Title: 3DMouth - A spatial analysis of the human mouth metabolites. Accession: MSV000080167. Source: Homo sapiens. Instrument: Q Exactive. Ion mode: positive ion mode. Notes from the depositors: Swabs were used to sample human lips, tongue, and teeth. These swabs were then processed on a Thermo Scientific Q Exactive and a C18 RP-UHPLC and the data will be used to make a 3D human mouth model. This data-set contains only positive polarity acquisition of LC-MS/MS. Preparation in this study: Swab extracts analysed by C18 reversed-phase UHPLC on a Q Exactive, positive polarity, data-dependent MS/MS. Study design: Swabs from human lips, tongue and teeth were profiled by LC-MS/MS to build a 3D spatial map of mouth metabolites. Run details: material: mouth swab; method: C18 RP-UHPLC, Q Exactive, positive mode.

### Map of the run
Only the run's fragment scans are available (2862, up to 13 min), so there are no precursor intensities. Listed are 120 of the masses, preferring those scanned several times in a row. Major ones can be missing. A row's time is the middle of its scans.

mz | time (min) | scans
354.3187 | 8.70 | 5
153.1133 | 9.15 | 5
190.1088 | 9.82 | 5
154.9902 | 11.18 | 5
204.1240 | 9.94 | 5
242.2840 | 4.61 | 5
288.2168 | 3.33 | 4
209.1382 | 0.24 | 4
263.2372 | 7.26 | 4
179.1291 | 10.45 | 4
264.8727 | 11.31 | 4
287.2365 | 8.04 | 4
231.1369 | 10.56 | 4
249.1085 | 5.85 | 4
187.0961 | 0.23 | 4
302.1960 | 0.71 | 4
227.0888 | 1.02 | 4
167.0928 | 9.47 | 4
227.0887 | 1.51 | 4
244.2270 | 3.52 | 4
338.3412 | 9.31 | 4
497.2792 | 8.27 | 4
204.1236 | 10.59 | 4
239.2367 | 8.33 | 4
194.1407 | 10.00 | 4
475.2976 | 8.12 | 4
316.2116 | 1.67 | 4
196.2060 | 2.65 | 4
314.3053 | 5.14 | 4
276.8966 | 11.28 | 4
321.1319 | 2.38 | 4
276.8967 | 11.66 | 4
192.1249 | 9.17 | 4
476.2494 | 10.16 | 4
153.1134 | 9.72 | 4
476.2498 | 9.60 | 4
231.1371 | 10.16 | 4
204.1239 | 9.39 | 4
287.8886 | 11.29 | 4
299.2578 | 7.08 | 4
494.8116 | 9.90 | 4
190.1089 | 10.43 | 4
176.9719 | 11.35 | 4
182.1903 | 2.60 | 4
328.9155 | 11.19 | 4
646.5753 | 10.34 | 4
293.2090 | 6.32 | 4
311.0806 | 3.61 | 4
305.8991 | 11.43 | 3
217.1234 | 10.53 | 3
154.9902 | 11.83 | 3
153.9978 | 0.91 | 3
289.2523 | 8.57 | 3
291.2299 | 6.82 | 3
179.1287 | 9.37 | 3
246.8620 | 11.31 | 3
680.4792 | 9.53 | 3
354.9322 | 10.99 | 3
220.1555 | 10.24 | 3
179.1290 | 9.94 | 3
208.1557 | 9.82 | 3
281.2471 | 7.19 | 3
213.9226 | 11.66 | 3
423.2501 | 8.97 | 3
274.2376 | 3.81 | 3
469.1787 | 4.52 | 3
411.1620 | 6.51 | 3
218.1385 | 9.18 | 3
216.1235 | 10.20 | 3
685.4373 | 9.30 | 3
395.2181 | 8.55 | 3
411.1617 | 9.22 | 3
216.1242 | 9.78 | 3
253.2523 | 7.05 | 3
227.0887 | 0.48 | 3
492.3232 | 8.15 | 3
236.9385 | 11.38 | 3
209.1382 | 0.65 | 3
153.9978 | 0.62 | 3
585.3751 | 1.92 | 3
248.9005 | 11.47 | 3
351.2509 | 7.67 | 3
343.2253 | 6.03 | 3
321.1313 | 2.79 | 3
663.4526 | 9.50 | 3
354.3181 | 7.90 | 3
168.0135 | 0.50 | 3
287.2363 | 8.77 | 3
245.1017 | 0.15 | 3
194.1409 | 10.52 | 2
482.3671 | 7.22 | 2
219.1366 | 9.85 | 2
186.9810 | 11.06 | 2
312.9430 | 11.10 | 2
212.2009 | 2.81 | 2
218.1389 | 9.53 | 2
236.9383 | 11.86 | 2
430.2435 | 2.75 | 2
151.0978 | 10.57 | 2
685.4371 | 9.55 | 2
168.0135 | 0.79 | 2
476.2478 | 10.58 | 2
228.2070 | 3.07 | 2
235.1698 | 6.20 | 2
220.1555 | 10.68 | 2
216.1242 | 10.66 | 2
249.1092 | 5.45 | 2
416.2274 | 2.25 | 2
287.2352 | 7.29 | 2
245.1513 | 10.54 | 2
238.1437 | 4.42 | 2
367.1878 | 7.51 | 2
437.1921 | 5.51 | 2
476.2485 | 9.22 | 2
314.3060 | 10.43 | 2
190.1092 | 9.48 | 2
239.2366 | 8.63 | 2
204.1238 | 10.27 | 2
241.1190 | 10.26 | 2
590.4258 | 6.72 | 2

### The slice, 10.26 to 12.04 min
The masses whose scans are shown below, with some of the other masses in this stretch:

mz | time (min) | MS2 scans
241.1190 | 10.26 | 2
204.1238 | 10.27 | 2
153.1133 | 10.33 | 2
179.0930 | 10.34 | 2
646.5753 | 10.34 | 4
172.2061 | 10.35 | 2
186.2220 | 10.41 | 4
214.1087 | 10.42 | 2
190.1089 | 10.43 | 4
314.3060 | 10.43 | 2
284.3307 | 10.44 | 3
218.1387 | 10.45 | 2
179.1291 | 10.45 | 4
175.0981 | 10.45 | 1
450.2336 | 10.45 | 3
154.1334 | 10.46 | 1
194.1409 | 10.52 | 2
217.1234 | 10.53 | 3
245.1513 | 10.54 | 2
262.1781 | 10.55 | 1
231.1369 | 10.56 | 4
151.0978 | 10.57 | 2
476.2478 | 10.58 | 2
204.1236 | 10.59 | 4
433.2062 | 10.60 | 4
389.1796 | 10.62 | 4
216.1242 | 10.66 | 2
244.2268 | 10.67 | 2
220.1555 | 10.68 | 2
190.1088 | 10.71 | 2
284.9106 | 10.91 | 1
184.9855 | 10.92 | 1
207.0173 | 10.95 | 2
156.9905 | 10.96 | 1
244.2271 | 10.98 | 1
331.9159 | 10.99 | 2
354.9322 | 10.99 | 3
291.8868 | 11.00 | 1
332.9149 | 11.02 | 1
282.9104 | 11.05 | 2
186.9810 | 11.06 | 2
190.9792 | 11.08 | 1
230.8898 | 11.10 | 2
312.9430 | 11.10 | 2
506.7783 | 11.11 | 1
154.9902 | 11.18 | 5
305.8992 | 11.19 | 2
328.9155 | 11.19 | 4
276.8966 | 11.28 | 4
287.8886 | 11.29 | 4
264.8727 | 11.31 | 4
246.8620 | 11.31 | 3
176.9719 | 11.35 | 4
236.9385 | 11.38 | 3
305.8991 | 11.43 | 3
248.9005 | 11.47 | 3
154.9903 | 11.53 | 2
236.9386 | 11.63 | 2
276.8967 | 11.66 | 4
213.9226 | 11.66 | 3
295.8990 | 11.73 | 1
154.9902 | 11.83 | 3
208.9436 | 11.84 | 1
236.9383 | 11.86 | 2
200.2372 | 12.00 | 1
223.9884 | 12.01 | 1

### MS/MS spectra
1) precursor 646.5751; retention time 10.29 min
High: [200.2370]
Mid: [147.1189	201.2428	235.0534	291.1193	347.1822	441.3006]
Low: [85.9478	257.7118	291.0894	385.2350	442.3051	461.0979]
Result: Ion formula probably C41H76NO4+. A better scan would help confirm this.

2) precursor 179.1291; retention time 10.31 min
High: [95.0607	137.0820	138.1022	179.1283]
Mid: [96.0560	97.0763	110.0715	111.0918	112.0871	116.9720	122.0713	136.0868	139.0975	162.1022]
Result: Losses from the precursor: NH3 to 162.1022, C3H6 to 137.0820. The ion is C9H15N4+. A better scan would help confirm this.

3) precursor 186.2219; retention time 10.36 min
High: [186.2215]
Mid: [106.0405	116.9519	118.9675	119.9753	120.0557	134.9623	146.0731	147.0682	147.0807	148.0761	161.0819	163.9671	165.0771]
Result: Ion formula probably C12H28N+. May be an in-source fragment.

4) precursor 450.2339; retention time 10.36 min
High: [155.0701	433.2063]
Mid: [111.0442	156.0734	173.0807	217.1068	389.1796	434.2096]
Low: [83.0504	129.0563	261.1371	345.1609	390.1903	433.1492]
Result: [M+NH4]+ of C20H32O10, probably 1,4,7,14,17,20-hexaoxacyclohexacosane-8,13,21,26-tetrone, O=C1CCCCC(=O)OCCOCCOC(=O)CCCCC(=O)OCCOCCO1.
Candidates for C20H32O10 [M+NH4]+, with the chance of each: 1,4,7,14,17,20-hexaoxacyclohexacosane-8,13,21,26-tetrone, O=C1CCCCC(=O)OCCOCCOC(=O)CCCCC(=O)OCCOCCO1, p=0.74; none of these, p=0.26

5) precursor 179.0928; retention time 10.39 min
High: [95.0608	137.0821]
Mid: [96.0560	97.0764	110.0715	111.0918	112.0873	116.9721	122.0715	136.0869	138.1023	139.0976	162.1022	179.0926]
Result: Losses from the precursor: C2H2O to 137.0821, HNCO to 136.0869. C8H11N4O+; most likely C8H10N4O as [M+H]+. No structure assigned.

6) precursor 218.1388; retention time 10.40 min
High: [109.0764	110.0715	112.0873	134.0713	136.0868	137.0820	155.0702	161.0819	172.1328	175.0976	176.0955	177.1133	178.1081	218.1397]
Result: Ion formula probably C10H20NO4+.

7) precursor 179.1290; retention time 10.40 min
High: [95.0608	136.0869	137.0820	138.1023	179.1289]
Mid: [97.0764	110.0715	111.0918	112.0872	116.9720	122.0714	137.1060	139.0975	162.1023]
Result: Losses from the precursor: NH3 to 162.1023, C3H6 to 137.0820. The ion is C9H15N4+. A better scan would help confirm this.

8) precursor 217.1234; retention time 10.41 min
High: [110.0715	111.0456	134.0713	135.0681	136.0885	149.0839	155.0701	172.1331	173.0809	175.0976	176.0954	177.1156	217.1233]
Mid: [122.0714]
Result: Fragments with one fitting formula: 111.0456 C6H7O2+.

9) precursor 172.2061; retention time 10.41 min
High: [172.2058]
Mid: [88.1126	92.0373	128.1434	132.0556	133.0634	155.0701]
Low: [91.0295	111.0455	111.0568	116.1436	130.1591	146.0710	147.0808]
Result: Losses from the precursor: C3H6 to 130.1591, C4H8 to 116.1436. Ion formula probably C11H26N+. The call may need more than this one scan.

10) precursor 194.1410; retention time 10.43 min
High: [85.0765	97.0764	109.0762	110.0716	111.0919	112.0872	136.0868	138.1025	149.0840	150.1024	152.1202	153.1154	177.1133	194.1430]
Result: Losses from the precursor: C2H7N to 149.0840. Fragments with one fitting formula: 111.0919 C6H11N2+, 109.0762 C6H9N2+, 97.0764 C5H9N2+, 85.0765 C4H9N2+. Tentative formulas, best first: C9H16N5+ 0.84. If right, neutral C9H15N5, [M+H]+.

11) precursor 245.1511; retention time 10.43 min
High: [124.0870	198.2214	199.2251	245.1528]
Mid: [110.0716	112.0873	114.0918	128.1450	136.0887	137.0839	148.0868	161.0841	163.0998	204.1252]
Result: The ion is C12H17N6+. Another ion of the same compound would help confirm this.

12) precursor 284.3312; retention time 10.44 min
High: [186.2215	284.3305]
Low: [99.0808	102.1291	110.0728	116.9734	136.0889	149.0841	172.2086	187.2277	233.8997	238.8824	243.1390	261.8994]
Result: Ion formula probably C19H42N+. A better scan would help confirm this.

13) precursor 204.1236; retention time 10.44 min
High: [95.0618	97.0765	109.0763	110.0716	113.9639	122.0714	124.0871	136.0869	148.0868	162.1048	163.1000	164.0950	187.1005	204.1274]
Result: Fragments with one fitting formula: 109.0763 C6H9N2+, 97.0765 C5H9N2+, 95.0618 C5H7N2+.

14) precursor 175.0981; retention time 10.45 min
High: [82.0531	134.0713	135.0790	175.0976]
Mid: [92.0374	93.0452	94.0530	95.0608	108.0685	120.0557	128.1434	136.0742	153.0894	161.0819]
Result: The ion is C9H11N4+.

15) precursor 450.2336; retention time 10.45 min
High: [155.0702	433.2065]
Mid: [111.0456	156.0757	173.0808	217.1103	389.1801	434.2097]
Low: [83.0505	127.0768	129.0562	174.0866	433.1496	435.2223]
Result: [M+NH4]+ of C20H32O10, probably 1,4,7,14,17,20-hexaoxacyclohexacosane-8,13,21,26-tetrone, O=C1CCCCC(=O)OCCOCCOC(=O)CCCCC(=O)OCCOCCO1.
Candidates for C20H32O10 [M+NH4]+, with the chance of each: 1,4,7,14,17,20-hexaoxacyclohexacosane-8,13,21,26-tetrone, O=C1CCCCC(=O)OCCOCCOC(=O)CCCCC(=O)OCCOCCO1, p=0.74; none of these, p=0.26

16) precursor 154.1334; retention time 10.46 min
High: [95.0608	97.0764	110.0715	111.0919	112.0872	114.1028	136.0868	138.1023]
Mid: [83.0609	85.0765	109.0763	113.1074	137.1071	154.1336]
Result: C8H16N3+; most likely C8H15N3 as [M+H]+. No structure assigned.

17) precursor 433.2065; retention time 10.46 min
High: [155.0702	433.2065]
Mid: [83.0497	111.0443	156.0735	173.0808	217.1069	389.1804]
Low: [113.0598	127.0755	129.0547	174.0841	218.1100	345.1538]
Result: [M+H]+ of C20H32O10; best candidate, uncertain: 1,4,7,14,17,20-hexaoxacyclohexacosane-8,13,21,26-tetrone, O=C1CCCCC(=O)OCCOCCOC(=O)CCCCC(=O)OCCOCCO1.
Candidates for C20H32O10 [M+H]+, with the chance of each: 1,4,7,14,17,20-hexaoxacyclohexacosane-8,13,21,26-tetrone, O=C1CCCCC(=O)OCCOCCOC(=O)CCCCC(=O)OCCOCCO1, p=0.67; none of these, p=0.33

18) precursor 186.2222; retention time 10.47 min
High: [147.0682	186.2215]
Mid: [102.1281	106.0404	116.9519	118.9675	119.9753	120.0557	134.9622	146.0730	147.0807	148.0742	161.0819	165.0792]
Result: Ion formula probably C12H28N+. May be an in-source fragment.

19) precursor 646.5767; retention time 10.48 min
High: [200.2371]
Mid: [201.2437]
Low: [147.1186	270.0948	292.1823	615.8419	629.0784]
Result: Ion formula probably C41H76NO4+.

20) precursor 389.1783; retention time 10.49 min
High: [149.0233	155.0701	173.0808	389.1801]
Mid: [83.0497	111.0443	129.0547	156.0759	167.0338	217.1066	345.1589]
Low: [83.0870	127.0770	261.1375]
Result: [M+H]+ of C18H28O9; best candidate, uncertain: 1,4,7,14,17-pentaoxacyclotricosane-8,13,18,23-tetrone, O=C1CCCCC(=O)OCCOC(=O)CCCCC(=O)OCCOCCO1.
Candidates for C18H28O9 [M+H]+, with the chance of each: 1,4,7,14,17-pentaoxacyclotricosane-8,13,18,23-tetrone, O=C1CCCCC(=O)OCCOC(=O)CCCCC(=O)OCCOCCO1, p=0.65; none of these, p=0.35

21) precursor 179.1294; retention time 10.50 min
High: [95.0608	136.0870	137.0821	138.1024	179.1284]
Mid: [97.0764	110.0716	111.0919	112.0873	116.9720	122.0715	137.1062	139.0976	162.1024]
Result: Losses from the precursor: C3H6 to 137.0821. The ion is C9H15N4+. A better scan would help confirm this.

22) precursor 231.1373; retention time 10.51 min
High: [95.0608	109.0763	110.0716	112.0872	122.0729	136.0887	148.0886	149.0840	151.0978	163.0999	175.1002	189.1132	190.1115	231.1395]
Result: Fragments with one fitting formula: 109.0763 C6H9N2+, 95.0608 C5H7N2+.

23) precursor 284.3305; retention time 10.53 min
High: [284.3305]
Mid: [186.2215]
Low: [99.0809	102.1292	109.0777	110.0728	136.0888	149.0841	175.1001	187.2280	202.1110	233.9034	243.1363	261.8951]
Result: Ion formula probably C19H42N+. A better scan would help confirm this.

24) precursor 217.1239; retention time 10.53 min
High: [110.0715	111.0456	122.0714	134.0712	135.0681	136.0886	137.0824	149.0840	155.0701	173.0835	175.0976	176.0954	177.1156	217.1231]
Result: Fragments with one fitting formula: 111.0456 C6H7O2+.

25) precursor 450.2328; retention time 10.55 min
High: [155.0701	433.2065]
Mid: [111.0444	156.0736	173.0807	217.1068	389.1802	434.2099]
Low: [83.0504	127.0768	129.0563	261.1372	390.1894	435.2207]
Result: Losses from the precursor: NH3 to 433.2065. [M+NH4]+ of C20H32O10, probably 1,4,7,14,17,20-hexaoxacyclohexacosane-8,13,21,26-tetrone, O=C1CCCCC(=O)OCCOCCOC(=O)CCCCC(=O)OCCOCCO1. Class: Carboxylic acids and derivatives.
Candidates for C20H32O10 [M+NH4]+, with the chance of each: 1,4,7,14,17,20-hexaoxacyclohexacosane-8,13,21,26-tetrone, O=C1CCCCC(=O)OCCOCCOC(=O)CCCCC(=O)OCCOCCO1, p=0.74; none of these, p=0.26

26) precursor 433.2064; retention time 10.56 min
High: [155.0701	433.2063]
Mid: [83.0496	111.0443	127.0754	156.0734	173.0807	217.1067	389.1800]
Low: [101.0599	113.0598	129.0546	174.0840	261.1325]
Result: [M+H]+ of C20H32O10; best candidate, uncertain: 1,4,7,14,17,20-hexaoxacyclohexacosane-8,13,21,26-tetrone, O=C1CCCCC(=O)OCCOCCOC(=O)CCCCC(=O)OCCOCCO1. Class: Carboxylic acids and derivatives.
Candidates for C20H32O10 [M+H]+, with the chance of each: 1,4,7,14,17,20-hexaoxacyclohexacosane-8,13,21,26-tetrone, O=C1CCCCC(=O)OCCOCCOC(=O)CCCCC(=O)OCCOCCO1, p=0.67; none of these, p=0.33

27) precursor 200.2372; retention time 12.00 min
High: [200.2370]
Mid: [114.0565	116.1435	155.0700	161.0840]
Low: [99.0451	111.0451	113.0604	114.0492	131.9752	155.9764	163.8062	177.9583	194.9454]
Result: Ion formula probably C13H30N+.

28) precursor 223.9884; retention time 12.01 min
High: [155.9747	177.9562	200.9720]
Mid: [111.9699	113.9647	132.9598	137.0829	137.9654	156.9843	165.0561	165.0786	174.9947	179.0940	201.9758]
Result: Reads as inorganic or metal-containing ion.

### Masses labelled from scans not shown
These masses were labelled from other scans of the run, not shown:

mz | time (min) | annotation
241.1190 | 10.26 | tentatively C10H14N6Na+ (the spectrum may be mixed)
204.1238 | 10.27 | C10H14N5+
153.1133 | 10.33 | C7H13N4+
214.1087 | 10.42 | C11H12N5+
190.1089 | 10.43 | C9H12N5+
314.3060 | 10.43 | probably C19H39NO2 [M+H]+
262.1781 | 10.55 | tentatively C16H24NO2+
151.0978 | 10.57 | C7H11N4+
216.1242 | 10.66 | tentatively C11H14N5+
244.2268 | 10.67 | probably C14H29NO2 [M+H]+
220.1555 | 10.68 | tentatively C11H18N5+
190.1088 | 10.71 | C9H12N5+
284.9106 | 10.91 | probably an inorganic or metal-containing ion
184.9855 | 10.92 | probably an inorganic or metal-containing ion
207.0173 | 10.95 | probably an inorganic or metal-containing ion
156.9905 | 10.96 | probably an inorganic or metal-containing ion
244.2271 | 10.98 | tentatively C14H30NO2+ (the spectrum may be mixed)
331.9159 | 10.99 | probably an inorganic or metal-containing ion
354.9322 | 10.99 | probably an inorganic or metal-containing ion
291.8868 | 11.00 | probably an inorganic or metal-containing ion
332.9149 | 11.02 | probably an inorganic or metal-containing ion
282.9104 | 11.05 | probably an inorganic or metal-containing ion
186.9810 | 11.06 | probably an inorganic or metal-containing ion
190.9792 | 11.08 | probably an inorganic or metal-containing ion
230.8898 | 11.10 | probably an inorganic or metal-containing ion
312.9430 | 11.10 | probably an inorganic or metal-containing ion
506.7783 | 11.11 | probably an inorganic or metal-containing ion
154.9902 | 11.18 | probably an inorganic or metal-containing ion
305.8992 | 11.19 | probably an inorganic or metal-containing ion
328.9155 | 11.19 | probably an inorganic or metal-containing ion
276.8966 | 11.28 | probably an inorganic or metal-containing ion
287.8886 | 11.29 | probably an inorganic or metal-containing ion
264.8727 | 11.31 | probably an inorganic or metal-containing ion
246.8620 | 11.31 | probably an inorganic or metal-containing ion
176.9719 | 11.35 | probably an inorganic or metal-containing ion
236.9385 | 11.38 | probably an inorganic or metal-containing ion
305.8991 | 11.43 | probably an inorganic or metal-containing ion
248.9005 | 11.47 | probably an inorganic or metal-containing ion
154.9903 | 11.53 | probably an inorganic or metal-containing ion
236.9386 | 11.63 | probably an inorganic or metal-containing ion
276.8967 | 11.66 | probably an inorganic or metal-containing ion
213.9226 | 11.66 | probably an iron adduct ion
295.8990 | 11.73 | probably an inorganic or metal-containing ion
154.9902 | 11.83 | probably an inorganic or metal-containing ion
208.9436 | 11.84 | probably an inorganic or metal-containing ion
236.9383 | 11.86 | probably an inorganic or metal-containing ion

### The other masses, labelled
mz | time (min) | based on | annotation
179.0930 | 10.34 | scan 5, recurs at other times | probably C8H10N4O [M+H]+ (perhaps background, or a peak's tail)
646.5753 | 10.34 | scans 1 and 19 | tentatively C41H76NO4+
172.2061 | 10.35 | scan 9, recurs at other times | tentatively C11H26N+ (perhaps background, or a peak's tail)
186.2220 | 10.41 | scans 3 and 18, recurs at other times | tentatively C12H28N+ (perhaps background, or a peak's tail)
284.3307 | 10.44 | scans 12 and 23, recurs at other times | tentatively C19H42N+ (perhaps background, or a peak's tail)
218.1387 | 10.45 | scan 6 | tentatively C10H20NO4+
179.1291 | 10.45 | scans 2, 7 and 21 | probably C9H15N4+
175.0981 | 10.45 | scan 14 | C9H11N4+
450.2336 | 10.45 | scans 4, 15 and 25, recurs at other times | likely 1,4,7,14,17,20-hexaoxacyclohexacosane-8,13,21,26-tetrone, C20H32O10 [M+NH4]+, usually a lab contaminant (perhaps background, or a peak's tail)
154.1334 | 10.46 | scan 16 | probably C8H15N3 [M+H]+
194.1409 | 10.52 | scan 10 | unassigned
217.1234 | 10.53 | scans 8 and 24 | unassigned
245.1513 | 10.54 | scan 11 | probably C12H17N6+
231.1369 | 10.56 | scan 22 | unassigned
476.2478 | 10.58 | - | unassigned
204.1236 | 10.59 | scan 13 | unassigned
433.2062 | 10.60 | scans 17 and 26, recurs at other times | tentatively 1,4,7,14,17,20-hexaoxacyclohexacosane-8,13,21,26-tetrone, C20H32O10 [M+H]+, usually a lab contaminant (perhaps background, or a peak's tail)
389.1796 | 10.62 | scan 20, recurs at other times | tentatively 1,4,7,14,17-pentaoxacyclotricosane-8,13,18,23-tetrone, C18H28O9 [M+H]+, usually a lab contaminant (perhaps background, or a peak's tail)
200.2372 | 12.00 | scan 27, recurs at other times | tentatively C13H30N+ (perhaps background, or a peak's tail)
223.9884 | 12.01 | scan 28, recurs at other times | probably an inorganic or metal-containing ion (perhaps background, or a peak's tail)